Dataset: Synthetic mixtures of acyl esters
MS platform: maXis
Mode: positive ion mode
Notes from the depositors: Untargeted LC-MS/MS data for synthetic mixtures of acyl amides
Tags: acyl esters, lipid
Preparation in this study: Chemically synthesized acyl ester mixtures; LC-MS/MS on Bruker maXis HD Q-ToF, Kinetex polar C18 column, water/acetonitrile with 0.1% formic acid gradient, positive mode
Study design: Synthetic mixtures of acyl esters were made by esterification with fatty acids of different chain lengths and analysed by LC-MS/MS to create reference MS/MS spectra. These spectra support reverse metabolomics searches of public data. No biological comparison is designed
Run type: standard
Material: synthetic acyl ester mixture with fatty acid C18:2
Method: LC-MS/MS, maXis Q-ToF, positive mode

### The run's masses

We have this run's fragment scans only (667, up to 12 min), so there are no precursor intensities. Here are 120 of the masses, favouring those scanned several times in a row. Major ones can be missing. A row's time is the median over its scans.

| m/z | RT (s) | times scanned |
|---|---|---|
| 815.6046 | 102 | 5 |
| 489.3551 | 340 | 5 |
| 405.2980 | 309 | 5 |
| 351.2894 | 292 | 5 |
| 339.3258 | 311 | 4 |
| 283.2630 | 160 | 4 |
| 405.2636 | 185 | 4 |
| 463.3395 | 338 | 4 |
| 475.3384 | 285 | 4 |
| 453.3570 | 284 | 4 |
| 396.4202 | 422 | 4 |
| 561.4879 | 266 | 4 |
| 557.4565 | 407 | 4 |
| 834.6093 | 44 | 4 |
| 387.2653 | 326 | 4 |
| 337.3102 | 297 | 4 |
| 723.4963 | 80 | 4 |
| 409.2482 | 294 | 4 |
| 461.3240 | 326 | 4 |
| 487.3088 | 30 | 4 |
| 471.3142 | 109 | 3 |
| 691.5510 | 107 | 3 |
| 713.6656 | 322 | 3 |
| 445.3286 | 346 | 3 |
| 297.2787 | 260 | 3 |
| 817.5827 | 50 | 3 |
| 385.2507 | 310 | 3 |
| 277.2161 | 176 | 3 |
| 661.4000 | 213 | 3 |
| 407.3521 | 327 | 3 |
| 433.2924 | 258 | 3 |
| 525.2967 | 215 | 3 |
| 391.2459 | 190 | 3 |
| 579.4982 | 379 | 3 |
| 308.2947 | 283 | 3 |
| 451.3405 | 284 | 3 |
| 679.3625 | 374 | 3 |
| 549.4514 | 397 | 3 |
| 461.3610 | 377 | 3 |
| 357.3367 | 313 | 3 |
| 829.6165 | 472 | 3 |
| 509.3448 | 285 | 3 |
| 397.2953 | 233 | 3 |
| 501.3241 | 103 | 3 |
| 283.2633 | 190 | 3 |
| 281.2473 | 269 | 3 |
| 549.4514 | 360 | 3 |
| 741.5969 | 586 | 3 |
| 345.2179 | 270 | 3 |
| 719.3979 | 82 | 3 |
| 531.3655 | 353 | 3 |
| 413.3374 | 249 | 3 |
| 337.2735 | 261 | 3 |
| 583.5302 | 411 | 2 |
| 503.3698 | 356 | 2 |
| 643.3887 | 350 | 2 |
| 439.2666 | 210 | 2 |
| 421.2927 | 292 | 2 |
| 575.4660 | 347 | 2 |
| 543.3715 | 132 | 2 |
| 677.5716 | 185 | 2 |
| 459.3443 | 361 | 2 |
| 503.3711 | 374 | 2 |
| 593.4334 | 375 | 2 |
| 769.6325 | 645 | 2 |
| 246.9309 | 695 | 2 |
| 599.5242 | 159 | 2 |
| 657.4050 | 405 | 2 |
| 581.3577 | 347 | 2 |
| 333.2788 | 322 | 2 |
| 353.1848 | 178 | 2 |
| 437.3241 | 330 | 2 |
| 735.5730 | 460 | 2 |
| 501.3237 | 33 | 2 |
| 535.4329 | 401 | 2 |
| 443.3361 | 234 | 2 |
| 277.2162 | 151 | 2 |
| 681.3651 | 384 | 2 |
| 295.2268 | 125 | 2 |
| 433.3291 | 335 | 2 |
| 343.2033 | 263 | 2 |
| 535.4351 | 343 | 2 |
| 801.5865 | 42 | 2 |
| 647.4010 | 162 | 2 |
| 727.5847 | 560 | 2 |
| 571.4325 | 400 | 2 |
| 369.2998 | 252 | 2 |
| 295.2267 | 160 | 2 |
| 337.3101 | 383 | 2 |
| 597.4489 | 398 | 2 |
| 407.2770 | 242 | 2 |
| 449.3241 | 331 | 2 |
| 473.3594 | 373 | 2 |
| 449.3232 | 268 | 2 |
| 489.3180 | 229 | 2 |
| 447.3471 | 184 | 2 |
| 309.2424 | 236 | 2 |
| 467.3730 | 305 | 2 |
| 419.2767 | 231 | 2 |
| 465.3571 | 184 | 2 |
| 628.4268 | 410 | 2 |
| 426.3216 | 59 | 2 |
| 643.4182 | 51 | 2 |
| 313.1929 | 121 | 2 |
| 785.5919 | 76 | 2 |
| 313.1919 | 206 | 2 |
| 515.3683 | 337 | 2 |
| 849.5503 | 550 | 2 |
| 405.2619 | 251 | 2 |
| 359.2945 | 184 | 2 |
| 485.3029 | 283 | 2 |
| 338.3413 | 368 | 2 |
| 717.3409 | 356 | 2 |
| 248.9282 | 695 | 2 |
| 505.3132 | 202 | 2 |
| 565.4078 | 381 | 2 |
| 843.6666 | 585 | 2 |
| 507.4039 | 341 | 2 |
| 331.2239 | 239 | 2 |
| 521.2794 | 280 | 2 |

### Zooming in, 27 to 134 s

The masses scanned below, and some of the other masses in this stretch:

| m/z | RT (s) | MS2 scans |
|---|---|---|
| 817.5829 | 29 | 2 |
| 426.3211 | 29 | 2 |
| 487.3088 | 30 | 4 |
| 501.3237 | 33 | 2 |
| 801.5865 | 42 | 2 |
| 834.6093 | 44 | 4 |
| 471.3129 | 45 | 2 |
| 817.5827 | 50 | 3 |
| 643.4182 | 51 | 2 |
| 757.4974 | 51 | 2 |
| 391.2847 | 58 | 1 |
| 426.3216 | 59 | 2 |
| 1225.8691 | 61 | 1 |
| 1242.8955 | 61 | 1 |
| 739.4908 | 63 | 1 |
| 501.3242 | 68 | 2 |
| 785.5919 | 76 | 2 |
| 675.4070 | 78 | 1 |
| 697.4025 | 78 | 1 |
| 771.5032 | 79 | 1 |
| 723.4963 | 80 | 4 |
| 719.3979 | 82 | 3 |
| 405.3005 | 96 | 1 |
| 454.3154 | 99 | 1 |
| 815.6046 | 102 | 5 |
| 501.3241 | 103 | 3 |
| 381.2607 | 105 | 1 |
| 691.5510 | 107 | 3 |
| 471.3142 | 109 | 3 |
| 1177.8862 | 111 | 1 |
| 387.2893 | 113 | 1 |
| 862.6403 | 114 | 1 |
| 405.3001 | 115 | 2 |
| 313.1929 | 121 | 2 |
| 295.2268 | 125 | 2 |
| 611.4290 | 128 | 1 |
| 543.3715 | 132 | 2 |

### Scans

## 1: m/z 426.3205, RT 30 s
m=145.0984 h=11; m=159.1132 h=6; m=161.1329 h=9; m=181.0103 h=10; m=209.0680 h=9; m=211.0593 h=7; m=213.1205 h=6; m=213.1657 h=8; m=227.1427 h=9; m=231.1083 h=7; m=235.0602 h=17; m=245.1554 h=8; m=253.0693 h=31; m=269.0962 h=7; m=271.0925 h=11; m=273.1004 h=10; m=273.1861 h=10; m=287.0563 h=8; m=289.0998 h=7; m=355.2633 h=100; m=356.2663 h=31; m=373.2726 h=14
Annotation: Likely cholic acid, CC(CCC(=O)O)C1CCC2C3C(O)CC4CC(O)CCC4(C)C3CC(O)C12C or a close isomer (C24H40O5, [M+NH4]+). Much of the strong signal is not assigned to this ion.

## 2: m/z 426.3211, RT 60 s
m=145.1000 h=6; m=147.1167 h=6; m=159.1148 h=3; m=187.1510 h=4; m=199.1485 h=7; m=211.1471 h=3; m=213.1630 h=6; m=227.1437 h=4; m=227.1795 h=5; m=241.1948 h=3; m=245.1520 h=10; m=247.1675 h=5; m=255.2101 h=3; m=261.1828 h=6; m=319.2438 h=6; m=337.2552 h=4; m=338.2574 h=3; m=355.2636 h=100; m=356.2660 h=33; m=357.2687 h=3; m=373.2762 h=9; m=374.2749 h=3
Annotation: Likely cholic acid, CC(CCC(=O)O)C1CCC2C3C(O)CC4CC(O)CCC4(C)C3CC(O)C12C or a close isomer (C24H40O5, [M+NH4]+). Likely class: Steroids and steroid derivatives. A better scan would help confirm this.
Annotated peaks: m/z 199.1485 C15H19+ | m/z 213.1630 C16H21+ | m/z 227.1795 C17H23+ | m/z 355.2636 C24H35O2+
Ranked candidates for C24H40O5 [M+NH4]+: cholic acid, CC(CCC(=O)O)C1CCC2C3C(O)CC4CC(O)CCC4(C)C3CC(O)C12C, p=0.19 | 1beta,3alpha,7alpha-Trihydroxy-5beta-cholan-24-oic Acid, CC(CCC(=O)O)C1CCC2C3C(O)CC4CC(O)CC(O)C4(C)C3CCC12C, p=0.05 | CC(CCC(=O)O)C1CC(O)C2C3CCC4CC(O)CCC4(C)C3C(O)CC12C, p=0.05 | avicholic acid, CC(CCC(=O)O)C1C(O)CC2C3C(O)CC4CC(O)CCC4(C)C3CCC21C, p=0.04 | none of these, p=0.67

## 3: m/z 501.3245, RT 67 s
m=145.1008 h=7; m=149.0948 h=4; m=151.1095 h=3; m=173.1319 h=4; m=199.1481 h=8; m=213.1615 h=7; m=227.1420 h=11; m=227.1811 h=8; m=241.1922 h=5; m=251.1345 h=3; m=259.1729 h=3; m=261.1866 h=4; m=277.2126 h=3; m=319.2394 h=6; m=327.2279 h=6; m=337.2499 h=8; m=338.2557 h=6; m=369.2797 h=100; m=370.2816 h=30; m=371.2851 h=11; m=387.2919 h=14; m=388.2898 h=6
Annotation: Precursor loses C5H8O4 to 369.2797.

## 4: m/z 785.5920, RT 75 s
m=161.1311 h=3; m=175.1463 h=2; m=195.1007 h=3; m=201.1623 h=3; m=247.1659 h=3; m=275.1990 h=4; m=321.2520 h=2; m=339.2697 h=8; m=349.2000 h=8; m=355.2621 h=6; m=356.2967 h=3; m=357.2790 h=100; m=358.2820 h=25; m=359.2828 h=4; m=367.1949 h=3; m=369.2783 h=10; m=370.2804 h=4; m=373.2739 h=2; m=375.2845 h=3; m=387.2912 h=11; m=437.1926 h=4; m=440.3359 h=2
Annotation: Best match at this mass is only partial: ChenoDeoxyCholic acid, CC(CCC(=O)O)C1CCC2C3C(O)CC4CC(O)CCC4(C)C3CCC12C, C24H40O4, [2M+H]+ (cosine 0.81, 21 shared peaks).

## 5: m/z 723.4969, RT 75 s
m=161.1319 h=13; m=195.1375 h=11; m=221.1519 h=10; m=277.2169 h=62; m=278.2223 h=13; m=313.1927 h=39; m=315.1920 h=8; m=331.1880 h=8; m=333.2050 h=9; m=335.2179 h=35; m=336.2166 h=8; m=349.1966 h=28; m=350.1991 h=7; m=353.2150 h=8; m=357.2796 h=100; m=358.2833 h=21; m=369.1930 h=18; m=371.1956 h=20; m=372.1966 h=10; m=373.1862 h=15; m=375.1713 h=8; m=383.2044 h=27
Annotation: Unassigned.

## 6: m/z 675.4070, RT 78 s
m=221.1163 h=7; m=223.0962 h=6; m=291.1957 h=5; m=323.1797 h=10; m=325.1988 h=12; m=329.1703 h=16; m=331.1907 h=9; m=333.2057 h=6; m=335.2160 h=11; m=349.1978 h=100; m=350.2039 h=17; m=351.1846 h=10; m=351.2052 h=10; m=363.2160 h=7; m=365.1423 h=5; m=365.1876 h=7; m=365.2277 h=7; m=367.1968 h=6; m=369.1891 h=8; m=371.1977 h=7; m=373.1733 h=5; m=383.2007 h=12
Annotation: Tentative composition C36H60NaO10+.
Annotated peaks: m/z 221.1163 C13H17O3+ | m/z 223.0962 C12H15O4+ | m/z 291.1957 C18H27O3+ | m/z 323.1797 C25H23+ | m/z 329.1703 C18H26NaO4+ | m/z 331.1907 C20H27O4+ | m/z 333.2057 C20H29O4+ | m/z 349.1978 C18H30NaO5+ | m/z 363.2160 C21H31O5+ | m/z 365.2277 C19H34NaO5+ | m/z 367.1968 C16H31O9+

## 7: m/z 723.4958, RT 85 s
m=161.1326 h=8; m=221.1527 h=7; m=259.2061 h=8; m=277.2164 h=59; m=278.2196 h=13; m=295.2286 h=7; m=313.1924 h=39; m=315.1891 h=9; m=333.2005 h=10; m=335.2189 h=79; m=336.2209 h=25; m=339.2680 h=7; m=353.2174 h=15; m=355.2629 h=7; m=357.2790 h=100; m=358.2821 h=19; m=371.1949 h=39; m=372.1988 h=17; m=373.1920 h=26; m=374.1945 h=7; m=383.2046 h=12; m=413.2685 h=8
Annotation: No annotation.

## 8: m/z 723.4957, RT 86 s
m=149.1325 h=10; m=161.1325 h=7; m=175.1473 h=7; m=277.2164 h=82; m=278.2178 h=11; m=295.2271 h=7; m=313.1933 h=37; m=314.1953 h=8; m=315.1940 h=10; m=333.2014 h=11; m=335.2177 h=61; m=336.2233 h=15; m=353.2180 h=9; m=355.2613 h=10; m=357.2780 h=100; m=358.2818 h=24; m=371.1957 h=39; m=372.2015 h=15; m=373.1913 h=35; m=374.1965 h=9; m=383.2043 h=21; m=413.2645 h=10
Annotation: No confident match or formula.

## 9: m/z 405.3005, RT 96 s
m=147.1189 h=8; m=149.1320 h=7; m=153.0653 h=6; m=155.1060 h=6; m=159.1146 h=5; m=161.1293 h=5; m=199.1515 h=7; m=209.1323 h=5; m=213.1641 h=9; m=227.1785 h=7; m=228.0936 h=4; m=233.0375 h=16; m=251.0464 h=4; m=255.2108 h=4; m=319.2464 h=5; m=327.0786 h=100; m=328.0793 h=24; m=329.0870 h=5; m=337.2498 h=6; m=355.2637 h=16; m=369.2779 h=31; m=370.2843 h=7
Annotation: Tentative composition C25H41O4+. Much of the strong signal is not assigned to this ion.

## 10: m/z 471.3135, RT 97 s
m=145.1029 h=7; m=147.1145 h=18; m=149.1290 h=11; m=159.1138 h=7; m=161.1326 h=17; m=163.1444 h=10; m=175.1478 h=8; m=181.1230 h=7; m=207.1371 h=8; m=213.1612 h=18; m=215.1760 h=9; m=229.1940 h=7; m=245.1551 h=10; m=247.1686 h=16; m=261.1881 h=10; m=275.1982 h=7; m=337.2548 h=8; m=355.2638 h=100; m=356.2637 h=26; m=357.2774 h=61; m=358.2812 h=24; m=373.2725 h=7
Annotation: Unassigned.

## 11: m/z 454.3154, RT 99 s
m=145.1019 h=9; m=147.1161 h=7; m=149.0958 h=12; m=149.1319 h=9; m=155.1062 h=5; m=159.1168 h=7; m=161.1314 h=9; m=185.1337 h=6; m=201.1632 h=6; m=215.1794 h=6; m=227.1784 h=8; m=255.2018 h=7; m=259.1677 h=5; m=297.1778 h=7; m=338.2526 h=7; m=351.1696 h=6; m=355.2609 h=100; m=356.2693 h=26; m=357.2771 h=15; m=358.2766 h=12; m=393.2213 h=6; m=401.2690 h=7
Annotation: Tentative composition C25H44NO6+. A better scan would help confirm this.
Annotated peaks: m/z 149.0958 C10H13O+ | m/z 155.1062 C9H15O2+ | m/z 201.1632 C15H21+ | m/z 215.1794 C16H23+ | m/z 227.1784 C17H23+ | m/z 338.2526 C16H36NO6+ loss of C9H8 | m/z 355.2609 C24H35O2+ | m/z 356.2693 C24H36O2+• | m/z 357.2771 C24H37O2+ | m/z 401.2690 C25H37O4+ loss of 2 H2O + NH3

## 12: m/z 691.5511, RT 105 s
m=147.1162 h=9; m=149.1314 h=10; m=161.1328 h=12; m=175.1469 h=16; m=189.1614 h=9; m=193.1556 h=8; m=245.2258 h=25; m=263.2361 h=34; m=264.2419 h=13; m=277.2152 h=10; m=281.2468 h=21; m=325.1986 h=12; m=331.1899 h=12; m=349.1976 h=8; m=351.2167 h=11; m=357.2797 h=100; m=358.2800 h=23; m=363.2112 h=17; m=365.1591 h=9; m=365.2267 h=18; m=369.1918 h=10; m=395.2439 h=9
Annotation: Tentative composition C42H75O7+.
Annotated peaks: m/z 245.2258 C18H29+ | m/z 263.2361 C18H31O+ | m/z 281.2468 C18H33O2+ | m/z 331.1899 C20H27O4+ | m/z 351.2167 C20H31O5+ | m/z 357.2797 C24H37O2+ | m/z 369.1918 C19H29O7+ | m/z 395.2439 C22H35O6+

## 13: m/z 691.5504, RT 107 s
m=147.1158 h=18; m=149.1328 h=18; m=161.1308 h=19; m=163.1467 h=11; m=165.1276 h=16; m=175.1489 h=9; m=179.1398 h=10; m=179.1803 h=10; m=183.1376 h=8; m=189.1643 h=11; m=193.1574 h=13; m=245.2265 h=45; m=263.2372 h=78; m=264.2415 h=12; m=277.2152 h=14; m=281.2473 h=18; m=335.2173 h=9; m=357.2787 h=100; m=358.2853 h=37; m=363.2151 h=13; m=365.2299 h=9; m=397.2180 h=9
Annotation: Tentative composition C42H75O7+. A better scan would help confirm this.
Annotated peaks: m/z 183.1376 C11H19O2+ | m/z 189.1643 C14H21+ | m/z 193.1574 C13H21O+ | m/z 245.2265 C18H29+ | m/z 263.2372 C18H31O+ | m/z 281.2473 C18H33O2+ | m/z 357.2787 C24H37O2+ | m/z 358.2853 C24H38O2+• | m/z 363.2151 C21H31O5+ | m/z 365.2299 C21H33O5+

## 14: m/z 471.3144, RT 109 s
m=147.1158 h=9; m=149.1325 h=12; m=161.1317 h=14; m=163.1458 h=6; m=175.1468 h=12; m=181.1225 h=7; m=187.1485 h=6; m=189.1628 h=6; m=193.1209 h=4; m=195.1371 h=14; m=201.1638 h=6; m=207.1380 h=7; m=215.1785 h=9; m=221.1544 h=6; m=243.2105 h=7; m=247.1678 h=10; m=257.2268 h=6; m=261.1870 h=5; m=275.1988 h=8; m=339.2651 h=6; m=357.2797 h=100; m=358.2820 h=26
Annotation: Unassigned.

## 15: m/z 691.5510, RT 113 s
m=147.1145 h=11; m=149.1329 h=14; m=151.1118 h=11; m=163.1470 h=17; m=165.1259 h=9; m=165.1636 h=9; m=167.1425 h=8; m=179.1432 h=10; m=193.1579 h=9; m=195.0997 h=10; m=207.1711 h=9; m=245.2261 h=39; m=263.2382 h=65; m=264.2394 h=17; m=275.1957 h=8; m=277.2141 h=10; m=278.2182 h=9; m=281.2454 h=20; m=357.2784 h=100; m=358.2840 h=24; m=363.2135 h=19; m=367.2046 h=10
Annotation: Tentative composition C42H75O7+. A better scan would help confirm this.
Annotated peaks: m/z 165.1636 C12H21+ | m/z 167.1425 C11H19O+ | m/z 179.1432 C12H19O+ | m/z 193.1579 C13H21O+ | m/z 245.2261 C18H29+ | m/z 357.2784 C24H37O2+

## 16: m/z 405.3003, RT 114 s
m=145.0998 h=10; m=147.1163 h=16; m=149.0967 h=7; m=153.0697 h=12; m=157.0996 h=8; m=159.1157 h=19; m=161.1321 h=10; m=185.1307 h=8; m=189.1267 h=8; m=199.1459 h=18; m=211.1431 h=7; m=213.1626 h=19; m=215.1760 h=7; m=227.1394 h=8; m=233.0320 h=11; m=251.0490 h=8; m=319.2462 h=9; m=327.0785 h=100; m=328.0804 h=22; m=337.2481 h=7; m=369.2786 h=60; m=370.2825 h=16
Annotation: Tentative composition C25H41O4+. Much of the strong signal is not assigned to this ion.

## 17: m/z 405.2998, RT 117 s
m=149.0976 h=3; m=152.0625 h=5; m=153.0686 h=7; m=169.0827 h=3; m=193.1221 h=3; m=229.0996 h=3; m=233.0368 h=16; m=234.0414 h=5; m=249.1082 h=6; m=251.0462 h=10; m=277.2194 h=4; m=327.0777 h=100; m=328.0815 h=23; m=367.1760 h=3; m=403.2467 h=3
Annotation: Tentative composition C25H41O4+. Another ion of the same compound would help confirm this. Much of the strong signal is not assigned to this ion.

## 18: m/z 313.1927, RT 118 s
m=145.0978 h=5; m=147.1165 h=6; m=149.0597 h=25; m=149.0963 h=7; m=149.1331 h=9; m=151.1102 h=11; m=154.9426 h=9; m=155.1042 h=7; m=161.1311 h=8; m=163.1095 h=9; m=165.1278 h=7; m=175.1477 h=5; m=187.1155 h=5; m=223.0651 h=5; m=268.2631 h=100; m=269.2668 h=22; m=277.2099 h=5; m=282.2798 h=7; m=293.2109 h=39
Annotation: Fragments with one fitting formula: 149.0963 C10H13O+.

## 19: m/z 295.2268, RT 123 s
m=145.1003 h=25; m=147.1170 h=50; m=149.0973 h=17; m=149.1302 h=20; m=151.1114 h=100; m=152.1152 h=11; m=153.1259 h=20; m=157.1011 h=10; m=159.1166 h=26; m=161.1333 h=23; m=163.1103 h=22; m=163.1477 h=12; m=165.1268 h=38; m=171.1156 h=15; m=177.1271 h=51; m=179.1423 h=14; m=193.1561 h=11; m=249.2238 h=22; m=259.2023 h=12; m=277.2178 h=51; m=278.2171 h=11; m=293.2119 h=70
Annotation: The ion is C18H31O3+.
Annotated peaks: m/z 157.1011 C12H13+ | m/z 177.1271 C12H17O+ loss of C6H14O2 | m/z 179.1423 C12H19O+ loss of C6H12O2

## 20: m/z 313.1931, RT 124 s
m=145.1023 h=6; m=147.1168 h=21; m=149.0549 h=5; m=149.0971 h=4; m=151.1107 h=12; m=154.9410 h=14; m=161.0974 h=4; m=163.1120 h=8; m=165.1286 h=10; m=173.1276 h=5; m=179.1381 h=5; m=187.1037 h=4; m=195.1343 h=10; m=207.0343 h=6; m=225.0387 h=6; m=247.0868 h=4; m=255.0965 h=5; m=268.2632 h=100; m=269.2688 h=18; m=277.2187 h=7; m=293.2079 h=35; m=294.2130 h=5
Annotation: Not annotated.

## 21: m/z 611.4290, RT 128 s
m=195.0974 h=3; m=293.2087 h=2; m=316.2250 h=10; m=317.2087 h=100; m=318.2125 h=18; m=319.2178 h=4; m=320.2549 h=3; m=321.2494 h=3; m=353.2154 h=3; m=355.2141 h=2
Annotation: Tentative composition C36H60NaO6+.
Annotated peaks: m/z 317.2087 C18H30NaO3+

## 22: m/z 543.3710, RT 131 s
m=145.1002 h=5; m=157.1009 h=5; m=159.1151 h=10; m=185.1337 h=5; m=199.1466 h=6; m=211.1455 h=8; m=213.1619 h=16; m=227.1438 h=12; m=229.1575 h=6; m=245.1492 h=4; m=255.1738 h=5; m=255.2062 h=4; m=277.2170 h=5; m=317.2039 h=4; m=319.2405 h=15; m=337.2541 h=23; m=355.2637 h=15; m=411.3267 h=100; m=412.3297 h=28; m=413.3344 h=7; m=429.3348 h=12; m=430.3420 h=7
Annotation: Precursor loses C5H8O4 to 411.3267.

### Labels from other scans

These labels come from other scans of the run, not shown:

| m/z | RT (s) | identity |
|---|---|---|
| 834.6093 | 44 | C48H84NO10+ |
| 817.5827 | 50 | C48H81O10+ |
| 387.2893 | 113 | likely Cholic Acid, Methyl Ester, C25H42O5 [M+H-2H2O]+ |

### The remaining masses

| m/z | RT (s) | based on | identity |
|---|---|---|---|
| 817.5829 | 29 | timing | probably [2M+H]+ of the molecule that gives 426.3211 (likely cholic acid or an isomer) |
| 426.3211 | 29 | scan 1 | likely cholic acid or an isomer, C24H40O5 [M+NH4]+ (the spectrum may be mixed) |
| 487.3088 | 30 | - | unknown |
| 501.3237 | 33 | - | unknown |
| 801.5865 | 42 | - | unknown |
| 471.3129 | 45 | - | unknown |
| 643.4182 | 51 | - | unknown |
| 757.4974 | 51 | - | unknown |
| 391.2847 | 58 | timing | probably [M+H-H2O]+ of the molecule that gives 426.3216 (likely cholic acid or an isomer) |
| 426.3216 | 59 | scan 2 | likely cholic acid or an isomer, C24H40O5 [M+NH4]+ |
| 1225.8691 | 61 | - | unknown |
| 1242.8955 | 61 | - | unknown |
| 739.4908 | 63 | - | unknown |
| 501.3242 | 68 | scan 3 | unknown |
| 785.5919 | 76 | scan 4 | unknown |
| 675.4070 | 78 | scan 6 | tentatively C36H60NaO10+ |
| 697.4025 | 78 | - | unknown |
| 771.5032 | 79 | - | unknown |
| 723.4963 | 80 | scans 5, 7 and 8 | unknown |
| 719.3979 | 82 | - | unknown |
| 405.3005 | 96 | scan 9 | tentatively C25H41O4+ (the spectrum may be mixed) |
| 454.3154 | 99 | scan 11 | tentatively C25H44NO6+ |
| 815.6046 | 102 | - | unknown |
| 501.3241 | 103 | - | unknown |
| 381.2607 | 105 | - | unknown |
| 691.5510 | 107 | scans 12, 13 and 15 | tentatively C42H75O7+ |
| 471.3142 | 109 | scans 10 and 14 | unknown |
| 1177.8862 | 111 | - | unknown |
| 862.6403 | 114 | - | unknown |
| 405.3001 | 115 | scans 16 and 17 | tentatively C25H41O4+ (the spectrum may be mixed) |
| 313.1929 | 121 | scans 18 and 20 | unknown |
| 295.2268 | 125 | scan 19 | C18H31O3+ |
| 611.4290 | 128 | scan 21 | tentatively C36H60NaO6+ |
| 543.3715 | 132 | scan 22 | unknown |

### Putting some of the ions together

- At 29 s, 2 masses probably come from one molecule, likely cholic acid or an isomer (C24H40O5): 426.3211 [M+NH4]+ and 817.5829 [2M+H]+.
- At 59 s, 2 masses probably come from one molecule, likely cholic acid or an isomer (C24H40O5): 426.3216 [M+NH4]+ and 391.2847 [M+H-H2O]+.